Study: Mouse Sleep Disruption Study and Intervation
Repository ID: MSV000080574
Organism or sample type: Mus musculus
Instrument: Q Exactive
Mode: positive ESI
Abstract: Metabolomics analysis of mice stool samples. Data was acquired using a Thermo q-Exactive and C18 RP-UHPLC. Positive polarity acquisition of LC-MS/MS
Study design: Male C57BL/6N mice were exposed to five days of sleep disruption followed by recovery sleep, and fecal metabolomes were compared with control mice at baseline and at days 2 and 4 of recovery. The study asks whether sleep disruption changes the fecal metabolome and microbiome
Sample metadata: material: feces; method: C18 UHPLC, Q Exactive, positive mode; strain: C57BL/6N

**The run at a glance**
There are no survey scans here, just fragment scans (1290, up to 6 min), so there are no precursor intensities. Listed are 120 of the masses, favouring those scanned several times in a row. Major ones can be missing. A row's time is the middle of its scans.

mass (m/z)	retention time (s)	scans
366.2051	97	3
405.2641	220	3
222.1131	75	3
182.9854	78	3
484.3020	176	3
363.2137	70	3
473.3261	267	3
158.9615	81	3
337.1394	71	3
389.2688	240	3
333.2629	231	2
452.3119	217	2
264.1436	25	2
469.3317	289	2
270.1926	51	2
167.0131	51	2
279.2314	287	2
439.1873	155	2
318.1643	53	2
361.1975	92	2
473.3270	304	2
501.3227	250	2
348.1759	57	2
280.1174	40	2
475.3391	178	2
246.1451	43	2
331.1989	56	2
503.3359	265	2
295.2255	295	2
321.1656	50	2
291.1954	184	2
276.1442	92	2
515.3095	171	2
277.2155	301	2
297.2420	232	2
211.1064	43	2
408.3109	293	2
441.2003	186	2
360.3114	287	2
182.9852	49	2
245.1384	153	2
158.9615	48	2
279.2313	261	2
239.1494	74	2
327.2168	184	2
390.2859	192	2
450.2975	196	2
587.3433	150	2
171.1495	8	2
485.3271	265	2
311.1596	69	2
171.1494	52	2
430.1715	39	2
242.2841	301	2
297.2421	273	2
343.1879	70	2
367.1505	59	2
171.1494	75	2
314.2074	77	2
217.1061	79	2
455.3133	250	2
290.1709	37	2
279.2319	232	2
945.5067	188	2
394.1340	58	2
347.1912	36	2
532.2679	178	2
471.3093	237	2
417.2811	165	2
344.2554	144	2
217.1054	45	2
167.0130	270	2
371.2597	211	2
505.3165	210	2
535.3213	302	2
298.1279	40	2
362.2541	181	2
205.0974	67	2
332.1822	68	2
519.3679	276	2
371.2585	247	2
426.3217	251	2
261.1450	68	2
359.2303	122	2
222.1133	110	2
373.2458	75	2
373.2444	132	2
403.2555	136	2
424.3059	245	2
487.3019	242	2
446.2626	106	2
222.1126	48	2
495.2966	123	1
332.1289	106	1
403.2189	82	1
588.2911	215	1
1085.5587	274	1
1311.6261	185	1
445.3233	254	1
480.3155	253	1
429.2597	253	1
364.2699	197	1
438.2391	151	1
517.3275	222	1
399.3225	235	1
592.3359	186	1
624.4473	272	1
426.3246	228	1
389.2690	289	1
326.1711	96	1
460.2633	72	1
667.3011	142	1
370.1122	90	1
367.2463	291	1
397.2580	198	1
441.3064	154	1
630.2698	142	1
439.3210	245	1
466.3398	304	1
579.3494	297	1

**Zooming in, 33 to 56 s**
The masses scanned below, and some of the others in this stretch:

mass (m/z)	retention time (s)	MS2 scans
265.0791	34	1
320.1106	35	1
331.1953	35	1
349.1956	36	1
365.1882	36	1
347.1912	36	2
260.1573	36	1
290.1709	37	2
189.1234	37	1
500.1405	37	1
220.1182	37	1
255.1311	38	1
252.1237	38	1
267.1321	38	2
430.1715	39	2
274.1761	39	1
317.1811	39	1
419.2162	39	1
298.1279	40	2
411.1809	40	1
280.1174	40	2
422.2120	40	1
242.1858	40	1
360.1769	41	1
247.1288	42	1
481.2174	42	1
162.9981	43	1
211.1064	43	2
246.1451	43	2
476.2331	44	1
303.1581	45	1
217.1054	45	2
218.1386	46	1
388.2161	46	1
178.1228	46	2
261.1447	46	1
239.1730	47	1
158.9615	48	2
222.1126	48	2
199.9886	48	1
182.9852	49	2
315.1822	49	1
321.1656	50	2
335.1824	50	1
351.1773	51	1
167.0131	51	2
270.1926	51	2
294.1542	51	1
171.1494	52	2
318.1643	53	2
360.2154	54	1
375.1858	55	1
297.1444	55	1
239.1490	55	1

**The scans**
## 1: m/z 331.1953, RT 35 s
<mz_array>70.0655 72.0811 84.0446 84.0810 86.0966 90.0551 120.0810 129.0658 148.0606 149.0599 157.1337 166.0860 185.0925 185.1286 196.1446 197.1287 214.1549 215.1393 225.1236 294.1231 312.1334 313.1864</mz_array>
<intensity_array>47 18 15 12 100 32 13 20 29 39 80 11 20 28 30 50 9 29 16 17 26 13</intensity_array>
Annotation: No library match. No confident formula. Low-mass fragments fit 129.0658 C5H9N2O2+, 120.0810 C8H10N+, 90.0551 C3H8NO2+, 86.0966 C5H12N+, 84.0810 C5H10N+, 84.0446 C4H6NO+, 72.0811 C4H10N+, 70.0655 C4H8N+.

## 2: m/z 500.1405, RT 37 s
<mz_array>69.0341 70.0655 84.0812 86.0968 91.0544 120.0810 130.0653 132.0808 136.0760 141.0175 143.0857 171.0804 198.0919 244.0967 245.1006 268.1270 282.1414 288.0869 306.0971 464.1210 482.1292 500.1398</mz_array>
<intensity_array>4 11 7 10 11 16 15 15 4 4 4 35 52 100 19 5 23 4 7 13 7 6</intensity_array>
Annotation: Likely formula C21H25NO13 ([M+H]+, ion C21H26NO13+).
Peak assignments:
- 69.0341 C4H5O+
- 70.0655 C4H8N+
- 84.0812 C5H10N+
- 86.0968 C5H12N+
- 91.0544 C7H7+
- 120.0810 C8H10N+
- 130.0653 C9H8N+
- 132.0808 C9H10N+
- 136.0760 C8H10NO+
- 141.0175 C6H5O4+
- 143.0857 C11H11+
- 171.0804 C12H11O+
- 198.0919 C13H12NO+
- 244.0967 C14H14NO3+
- 288.0869 C15H14NO5+
- 306.0971 C15H16NO6+
- 464.1210 C21H22NO11+ (loss of 2 H2O)
- 482.1292 C21H24NO12+ (loss of H2O)
- 500.1398 C21H26NO13+ (precursor)

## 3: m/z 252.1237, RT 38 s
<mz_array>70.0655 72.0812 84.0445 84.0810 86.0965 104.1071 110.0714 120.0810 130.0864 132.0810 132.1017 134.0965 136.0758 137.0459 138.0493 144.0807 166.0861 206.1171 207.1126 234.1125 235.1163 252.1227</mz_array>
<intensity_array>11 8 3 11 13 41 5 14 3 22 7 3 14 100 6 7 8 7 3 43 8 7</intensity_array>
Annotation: Best ion formula, uncertain: C13H18NO4+. This spectrum alone may not be enough to confirm it.
Peak assignments:
- 70.0655 C4H8N+
- 72.0812 C4H10N+
- 84.0810 C5H10N+
- 86.0965 C5H12N+
- 104.1071 C5H14NO+
- 120.0810 C8H10N+
- 132.0810 C9H10N+
- 132.1017 C6H14NO2+
- 136.0758 C8H10NO+
- 144.0807 C10H10N+
- 166.0861 C9H12NO2+ (loss of C4H6O2)
- 206.1171 C12H16NO2+ (loss of CH2O2)
- 234.1125 C13H16NO3+ (loss of H2O)
- 252.1227 C13H18NO4+ (precursor)

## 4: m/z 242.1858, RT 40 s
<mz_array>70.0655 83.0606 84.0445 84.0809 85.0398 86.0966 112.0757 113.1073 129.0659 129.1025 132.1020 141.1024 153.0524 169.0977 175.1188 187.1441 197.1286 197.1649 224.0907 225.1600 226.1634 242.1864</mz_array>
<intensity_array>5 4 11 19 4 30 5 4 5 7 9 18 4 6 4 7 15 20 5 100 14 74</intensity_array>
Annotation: Likely formula C12H23N3O2 ([M+H]+, ion C12H24N3O2+).
Chance of each structure for C12H23N3O2 [M+H]+:
- 3-(4-aminobutyl)-6-(2-methylpropyl)piperazine-2,5-dione, CC(C)CC1NC(=O)C(CCCCN)NC1=O: 0.40
- 3-(4-aminobutyl)-6-[(2S)-butan-2-yl]piperazine-2,5-dione, CCC(C)C1NC(=O)C(CCCCN)NC1=O (in silico): 0.10
- something else: 0.50
Peak assignments:
- 70.0655 C4H8N+
- 83.0606 C4H7N2+
- 84.0445 C4H6NO+
- 84.0809 C5H10N+
- 85.0398 C3H5N2O+
- 86.0966 C5H12N+
- 112.0757 C6H10NO+
- 129.0659 C5H9N2O2+
- 129.1025 C6H13N2O+
- 132.1020 C6H14NO2+
- 141.1024 C7H13N2O+
- 169.0977 C8H13N2O2+ (loss of C4H11N)
- 187.1441 C9H19N2O2+ (loss of C3H5N)
- 197.1286 C10H17N2O2+ (loss of C2H7N)
- 197.1649 C11H21N2O+ (loss of CH3NO)
- 225.1600 C12H21N2O2+ (loss of NH3)
- 242.1864 C12H24N3O2+ (precursor)

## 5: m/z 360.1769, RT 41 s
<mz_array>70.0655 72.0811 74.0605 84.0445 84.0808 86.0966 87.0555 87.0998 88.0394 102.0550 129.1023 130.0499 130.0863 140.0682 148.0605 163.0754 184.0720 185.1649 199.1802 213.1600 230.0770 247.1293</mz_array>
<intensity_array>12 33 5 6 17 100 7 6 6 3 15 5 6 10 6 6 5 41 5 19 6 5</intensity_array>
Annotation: Best ion formula, uncertain: C15H26N3O7+.
Peak assignments:
- 70.0655 C4H8N+
- 72.0811 C4H10N+
- 74.0605 C3H8NO+
- 84.0445 C4H6NO+
- 84.0808 C5H10N+
- 86.0966 C5H12N+
- 87.0555 C3H7N2O+
- 88.0394 C3H6NO2+
- 129.1023 C6H13N2O+
- 130.0499 C5H8NO3+
- 130.0863 C6H12NO2+
- 148.0605 C5H10NO4+
- 163.0754 C10H11O2+
- 184.0720 C7H10N3O3+
- 185.1649 C10H21N2O+
- 199.1802 C11H23N2O+
- 213.1600 C11H21N2O2+
- 230.0770 C8H12N3O5+
- 247.1293 C10H19N2O5+

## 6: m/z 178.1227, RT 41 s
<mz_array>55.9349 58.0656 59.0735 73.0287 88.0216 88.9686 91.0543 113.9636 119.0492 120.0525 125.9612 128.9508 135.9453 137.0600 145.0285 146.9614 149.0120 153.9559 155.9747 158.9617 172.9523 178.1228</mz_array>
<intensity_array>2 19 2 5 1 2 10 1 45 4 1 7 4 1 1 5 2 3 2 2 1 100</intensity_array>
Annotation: [M]+ of C11H16NO, probably trimethyl(phenacyl)azanium, C[N+](C)(C)CC(=O)c1ccccc1.
Chance of each structure for C11H16NO [M]+:
- trimethyl(phenacyl)azanium, C[N+](C)(C)CC(=O)c1ccccc1: 0.76
- something else: 0.24
Peak assignments:
- 58.0656 C3H8N+ dimethyliminium
- 91.0543 C7H7+ (loss of C4H9NO)
- 119.0492 C8H7O+ (*CC(=O)c1ccccc1)
- 178.1228 C11H16NO+ (precursor)

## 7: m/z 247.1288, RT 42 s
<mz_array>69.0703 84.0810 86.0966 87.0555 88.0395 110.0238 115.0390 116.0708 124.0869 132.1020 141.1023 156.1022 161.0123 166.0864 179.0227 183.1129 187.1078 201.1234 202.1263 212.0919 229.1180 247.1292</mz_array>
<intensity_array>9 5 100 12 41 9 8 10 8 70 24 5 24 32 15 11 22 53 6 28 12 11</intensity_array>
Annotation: Likely formula C10H18N2O5 ([M+H]+, ion C10H19N2O5+). Class: Carboxylic acids and derivatives.
Chance of each structure for C10H18N2O5 [M+H]+:
- Asp-Ile, CCC(C)C(NC(=O)C(N)CC(=O)O)C(=O)O: 0.23
- aspartylleucine, CC(C)CC(NC(=O)C(N)CC(=O)O)C(=O)O: 0.15
- something else: 0.62
Peak assignments:
- 69.0703 C5H9+
- 84.0810 C5H10N+
- 86.0966 C5H12N+
- 87.0555 C3H7N2O+
- 88.0395 C3H6NO2+
- 110.0238 C5H4NO2+
- 115.0390 C5H7O3+
- 116.0708 C5H10NO2+
- 132.1020 C6H14NO2+
- 141.1023 C7H13N2O+
- 156.1022 C8H14NO2+ (loss of C2H5NO3)
- 166.0864 C9H12NO2+
- 183.1129 C9H15N2O2+ (loss of CH2O2 + H2O)
- 187.1078 C8H15N2O3+ (loss of C2H4O2)
- 201.1234 C9H17N2O3+ (loss of CH2O2)
- 212.0919 C10H14NO4+ (loss of H2O + NH3)
- 229.1180 C10H17N2O4+ (loss of H2O)
- 247.1292 C10H19N2O5+ (precursor)

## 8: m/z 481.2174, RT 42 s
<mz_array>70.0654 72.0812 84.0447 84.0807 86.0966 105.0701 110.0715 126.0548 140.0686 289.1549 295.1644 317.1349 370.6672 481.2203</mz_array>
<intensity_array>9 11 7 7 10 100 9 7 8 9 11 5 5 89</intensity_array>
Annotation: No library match. No confident formula. Low-mass fragments fit 105.0701 C8H9+, 86.0966 C5H12N+, 84.0807 C5H10N+, 84.0447 C4H6NO+, 72.0812 C4H10N+, 70.0654 C4H8N+.

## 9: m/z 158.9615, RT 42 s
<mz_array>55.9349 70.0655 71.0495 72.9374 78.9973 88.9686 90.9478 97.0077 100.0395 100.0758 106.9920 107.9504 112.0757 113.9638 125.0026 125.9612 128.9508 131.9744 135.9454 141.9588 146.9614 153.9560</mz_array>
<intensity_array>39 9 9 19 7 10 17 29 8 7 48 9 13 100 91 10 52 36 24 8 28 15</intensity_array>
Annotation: Reads as salt cluster ion.

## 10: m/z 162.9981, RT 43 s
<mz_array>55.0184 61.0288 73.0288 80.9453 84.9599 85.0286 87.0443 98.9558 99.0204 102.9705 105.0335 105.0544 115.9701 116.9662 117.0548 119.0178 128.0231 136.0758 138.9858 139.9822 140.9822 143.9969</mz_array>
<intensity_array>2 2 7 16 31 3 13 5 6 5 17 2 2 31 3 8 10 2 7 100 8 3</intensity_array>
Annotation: Reads as inorganic or metal-containing ion. A better scan would help confirm this.

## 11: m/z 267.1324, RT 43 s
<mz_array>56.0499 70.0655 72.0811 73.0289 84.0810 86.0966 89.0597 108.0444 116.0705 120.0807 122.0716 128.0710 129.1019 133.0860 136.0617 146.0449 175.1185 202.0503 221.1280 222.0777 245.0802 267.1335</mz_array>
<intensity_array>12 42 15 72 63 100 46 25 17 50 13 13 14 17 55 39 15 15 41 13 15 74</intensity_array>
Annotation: Likely formula C13H18N2O4 ([M+H]+, ion C13H19N2O4+). A better scan would help confirm this.
Chance of each structure for C13H18N2O4 [M+H]+:
- 2-(4-aminobutanoylamino)-3-(4-hydroxyphenyl)propanoic acid, NCCCC(=O)NC(Cc1ccc(O)cc1)C(=O)O: 0.19
- CC(CC(N)=O)NC(Cc1ccc(O)cc1)C(=O)O: 0.07
- something else: 0.74
Peak assignments:
- 56.0499 C3H6N+
- 70.0655 C4H8N+
- 72.0811 C4H10N+
- 73.0289 C3H5O2+
- 84.0810 C5H10N+
- 86.0966 C5H12N+
- 89.0597 C4H9O2+
- 108.0444 C6H6NO+
- 116.0705 C5H10NO2+
- 120.0807 C8H10N+
- 128.0710 C6H10NO2+
- 129.1019 C6H13N2O+
- 133.0860 C6H13O3+
- 146.0449 C5H8NO4+
- 221.1280 C12H17N2O2+ (loss of CH2O2)
- 267.1335 C13H19N2O4+ (precursor)

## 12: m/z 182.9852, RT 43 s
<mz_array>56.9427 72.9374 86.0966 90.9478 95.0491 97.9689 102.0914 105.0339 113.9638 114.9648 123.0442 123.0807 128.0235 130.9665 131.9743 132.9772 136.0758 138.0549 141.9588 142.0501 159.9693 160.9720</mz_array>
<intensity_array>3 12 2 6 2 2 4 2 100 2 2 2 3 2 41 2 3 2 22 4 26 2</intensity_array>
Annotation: Reads as inorganic or metal-containing ion.

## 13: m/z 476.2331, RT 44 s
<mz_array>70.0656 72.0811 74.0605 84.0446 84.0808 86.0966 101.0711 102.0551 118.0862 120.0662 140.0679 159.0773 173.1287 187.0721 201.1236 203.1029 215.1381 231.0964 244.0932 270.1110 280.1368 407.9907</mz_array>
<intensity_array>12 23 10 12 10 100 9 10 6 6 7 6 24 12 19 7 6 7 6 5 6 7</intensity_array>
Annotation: Best ion formula, uncertain: C19H34N5O9+. A better scan would help confirm this.
Peak assignments:
- 70.0656 C4H8N+
- 72.0811 C4H10N+
- 74.0605 C3H8NO+
- 84.0446 C4H6NO+
- 84.0808 C5H10N+
- 86.0966 C5H12N+
- 101.0711 C4H9N2O+
- 102.0551 C4H8NO2+
- 118.0862 C5H12NO2+
- 120.0662 C4H10NO3+
- 159.0773 C6H11N2O3+
- 173.1287 C8H17N2O2+
- 187.0721 C7H11N2O4+
- 201.1236 C9H17N2O3+
- 203.1029 C8H15N2O4+
- 244.0932 C9H14N3O5+

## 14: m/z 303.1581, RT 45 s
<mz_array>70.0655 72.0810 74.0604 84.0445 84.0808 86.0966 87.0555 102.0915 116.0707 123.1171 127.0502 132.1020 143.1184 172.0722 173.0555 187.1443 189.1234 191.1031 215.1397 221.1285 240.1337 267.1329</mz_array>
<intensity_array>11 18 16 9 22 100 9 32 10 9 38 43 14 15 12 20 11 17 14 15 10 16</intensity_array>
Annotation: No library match. No confident formula. Low-mass fragments fit 143.1184 C7H15N2O+, 127.0502 C5H7N2O2+, 123.1171 C9H15+, 116.0707 C5H10NO2+, 87.0555 C3H7N2O+, 86.0966 C5H12N+, 84.0808 C5H10N+, 84.0445 C4H6NO+, 74.0604 C3H8NO+, 72.0810 C4H10N+, 70.0655 C4H8N+.

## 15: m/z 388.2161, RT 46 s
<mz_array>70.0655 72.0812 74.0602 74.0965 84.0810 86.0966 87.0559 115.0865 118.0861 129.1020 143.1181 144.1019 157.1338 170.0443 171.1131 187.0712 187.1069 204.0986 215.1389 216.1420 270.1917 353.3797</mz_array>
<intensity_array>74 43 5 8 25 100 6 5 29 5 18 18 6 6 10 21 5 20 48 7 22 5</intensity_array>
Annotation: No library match. No confident formula. Low-mass fragments fit 118.0861 C5H12NO2+, 115.0865 C5H11N2O+, 87.0559 C3H7N2O+, 86.0966 C5H12N+, 84.0810 C5H10N+, 74.0965 C4H12N+, 74.0602 C3H8NO+, 72.0812 C4H10N+, 70.0655 C4H8N+.

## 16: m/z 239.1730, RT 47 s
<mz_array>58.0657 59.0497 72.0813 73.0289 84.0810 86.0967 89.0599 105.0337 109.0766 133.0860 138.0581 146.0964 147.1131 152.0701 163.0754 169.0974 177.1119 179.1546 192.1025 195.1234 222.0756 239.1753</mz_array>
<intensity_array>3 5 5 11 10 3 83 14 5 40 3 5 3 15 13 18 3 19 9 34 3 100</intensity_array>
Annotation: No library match. No confident formula. Low-mass fragments fit 89.0599 C4H9O2+, 84.0810 C5H10N+, 73.0289 C3H5O2+, 72.0813 C4H10N+, 59.0497 C3H7O+.

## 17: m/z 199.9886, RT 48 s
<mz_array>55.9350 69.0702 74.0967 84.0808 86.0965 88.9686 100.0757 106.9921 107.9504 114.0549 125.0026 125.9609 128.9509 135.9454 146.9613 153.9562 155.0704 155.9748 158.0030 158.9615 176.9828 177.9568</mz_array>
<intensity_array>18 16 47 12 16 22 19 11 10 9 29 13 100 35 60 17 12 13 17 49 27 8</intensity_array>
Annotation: Reads as inorganic or metal-containing ion.

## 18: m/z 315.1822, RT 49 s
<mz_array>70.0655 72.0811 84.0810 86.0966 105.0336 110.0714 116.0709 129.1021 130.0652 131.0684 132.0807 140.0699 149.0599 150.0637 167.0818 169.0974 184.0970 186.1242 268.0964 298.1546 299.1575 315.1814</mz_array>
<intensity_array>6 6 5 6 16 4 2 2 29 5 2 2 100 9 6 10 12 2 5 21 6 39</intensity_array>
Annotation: Best ion formula, uncertain: C17H23N4O2+. A better scan would help confirm this.
Peak assignments:
- 70.0655 C4H8N+
- 72.0811 C4H10N+
- 84.0810 C5H10N+
- 86.0966 C5H12N+
- 105.0336 C7H5O+
- 110.0714 C5H8N3+
- 130.0652 C9H8N+
- 149.0599 C9H9O2+
- 167.0818 C8H11N2O2+
- 169.0974 C8H13N2O2+
- 298.1546 C17H20N3O2+ (loss of NH3)
- 315.1814 C17H23N4O2+ (precursor)

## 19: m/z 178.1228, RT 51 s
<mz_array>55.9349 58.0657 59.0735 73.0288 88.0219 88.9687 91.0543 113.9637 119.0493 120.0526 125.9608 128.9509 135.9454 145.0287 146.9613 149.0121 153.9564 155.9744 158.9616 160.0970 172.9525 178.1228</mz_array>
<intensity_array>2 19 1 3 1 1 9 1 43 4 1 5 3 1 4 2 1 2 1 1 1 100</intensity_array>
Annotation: Tentatively trimethyl(phenacyl)azanium, C[N+](C)(C)CC(=O)c1ccccc1 or a related isomer (C11H16NO, [M]+).
Chance of each structure for C11H16NO [M]+:
- trimethyl(phenacyl)azanium, C[N+](C)(C)CC(=O)c1ccccc1: 0.44
- something else: 0.56
Peak assignments:
- 58.0657 C3H8N+
- 91.0543 C7H7+ (loss of C4H9NO)
- 119.0493 C8H7O+ (loss of C3H9N)
- 178.1228 C11H16NO+ (precursor)

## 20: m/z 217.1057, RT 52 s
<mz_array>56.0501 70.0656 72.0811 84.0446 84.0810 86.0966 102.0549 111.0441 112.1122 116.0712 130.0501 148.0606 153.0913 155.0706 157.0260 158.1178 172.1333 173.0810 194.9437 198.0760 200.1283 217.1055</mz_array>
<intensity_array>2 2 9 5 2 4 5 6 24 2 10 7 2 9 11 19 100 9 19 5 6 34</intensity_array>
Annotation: Best ion formula, uncertain: C10H17O5+. This spectrum alone may not be enough to confirm it. Much of the strong signal is not assigned to this ion.

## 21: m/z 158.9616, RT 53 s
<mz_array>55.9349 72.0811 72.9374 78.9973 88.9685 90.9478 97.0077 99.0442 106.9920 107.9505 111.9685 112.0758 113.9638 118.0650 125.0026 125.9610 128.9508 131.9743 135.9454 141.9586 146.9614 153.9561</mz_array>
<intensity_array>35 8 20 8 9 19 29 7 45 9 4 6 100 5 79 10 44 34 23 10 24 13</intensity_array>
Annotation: Reads as salt cluster ion.

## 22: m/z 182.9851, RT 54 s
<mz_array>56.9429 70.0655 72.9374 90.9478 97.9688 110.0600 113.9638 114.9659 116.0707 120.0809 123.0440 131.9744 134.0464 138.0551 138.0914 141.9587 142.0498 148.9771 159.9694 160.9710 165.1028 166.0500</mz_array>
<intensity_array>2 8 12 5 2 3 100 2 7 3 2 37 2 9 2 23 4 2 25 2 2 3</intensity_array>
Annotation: Reads as inorganic or metal-containing ion.

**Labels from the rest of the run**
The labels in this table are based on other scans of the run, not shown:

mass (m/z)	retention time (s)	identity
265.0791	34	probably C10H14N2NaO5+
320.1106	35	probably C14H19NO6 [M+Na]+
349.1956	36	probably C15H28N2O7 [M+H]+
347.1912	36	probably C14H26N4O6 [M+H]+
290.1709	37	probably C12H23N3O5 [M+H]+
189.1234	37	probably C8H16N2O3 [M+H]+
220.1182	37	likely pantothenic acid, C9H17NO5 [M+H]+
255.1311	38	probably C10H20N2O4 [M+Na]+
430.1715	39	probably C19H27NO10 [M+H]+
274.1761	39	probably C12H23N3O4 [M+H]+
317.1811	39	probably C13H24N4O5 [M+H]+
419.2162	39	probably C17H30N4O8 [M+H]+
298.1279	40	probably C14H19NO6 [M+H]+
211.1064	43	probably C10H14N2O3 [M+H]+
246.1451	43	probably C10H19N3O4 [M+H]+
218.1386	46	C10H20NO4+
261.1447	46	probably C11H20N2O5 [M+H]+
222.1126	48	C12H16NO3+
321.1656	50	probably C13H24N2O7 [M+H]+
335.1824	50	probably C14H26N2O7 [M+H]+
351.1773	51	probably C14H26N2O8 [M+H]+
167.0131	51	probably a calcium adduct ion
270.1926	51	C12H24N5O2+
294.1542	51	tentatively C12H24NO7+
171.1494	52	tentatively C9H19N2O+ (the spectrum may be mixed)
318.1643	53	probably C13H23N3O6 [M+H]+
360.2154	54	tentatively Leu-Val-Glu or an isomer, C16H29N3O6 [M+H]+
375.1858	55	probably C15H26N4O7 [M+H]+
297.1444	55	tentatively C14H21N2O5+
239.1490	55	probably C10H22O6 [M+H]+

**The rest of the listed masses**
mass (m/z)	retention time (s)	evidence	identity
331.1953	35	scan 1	no label
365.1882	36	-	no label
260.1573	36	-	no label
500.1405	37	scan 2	probably C21H25NO13 [M+H]+
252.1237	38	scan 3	tentatively C13H18NO4+
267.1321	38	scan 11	probably C13H18N2O4 [M+H]+
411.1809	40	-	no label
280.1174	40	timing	probably [M+H-H2O]+ of the molecule that gives 298.1279 (C14H19NO6)
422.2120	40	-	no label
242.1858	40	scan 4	probably C12H23N3O2 [M+H]+
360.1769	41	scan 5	tentatively C15H26N3O7+
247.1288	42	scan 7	probably C10H18N2O5 [M+H]+
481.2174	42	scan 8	no label
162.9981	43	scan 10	probably an inorganic or metal-containing ion
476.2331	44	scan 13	tentatively C19H34N5O9+
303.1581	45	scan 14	no label
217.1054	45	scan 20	tentatively C10H17O5+ (the spectrum may be mixed)
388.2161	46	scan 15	no label
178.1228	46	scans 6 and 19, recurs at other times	likely trimethyl(phenacyl)azanium, C11H16NO [M]+ (perhaps background, or a peak's tail)
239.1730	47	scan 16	no label
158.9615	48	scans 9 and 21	probably a salt cluster ion
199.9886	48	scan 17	probably an inorganic or metal-containing ion
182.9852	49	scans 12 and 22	probably an inorganic or metal-containing ion
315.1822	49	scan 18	tentatively C17H23N4O2+

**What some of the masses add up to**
- At 40 s, 2 masses probably come from one molecule, C14H19NO6: 298.1279 [M+H]+ and 280.1174 [M+H-H2O]+.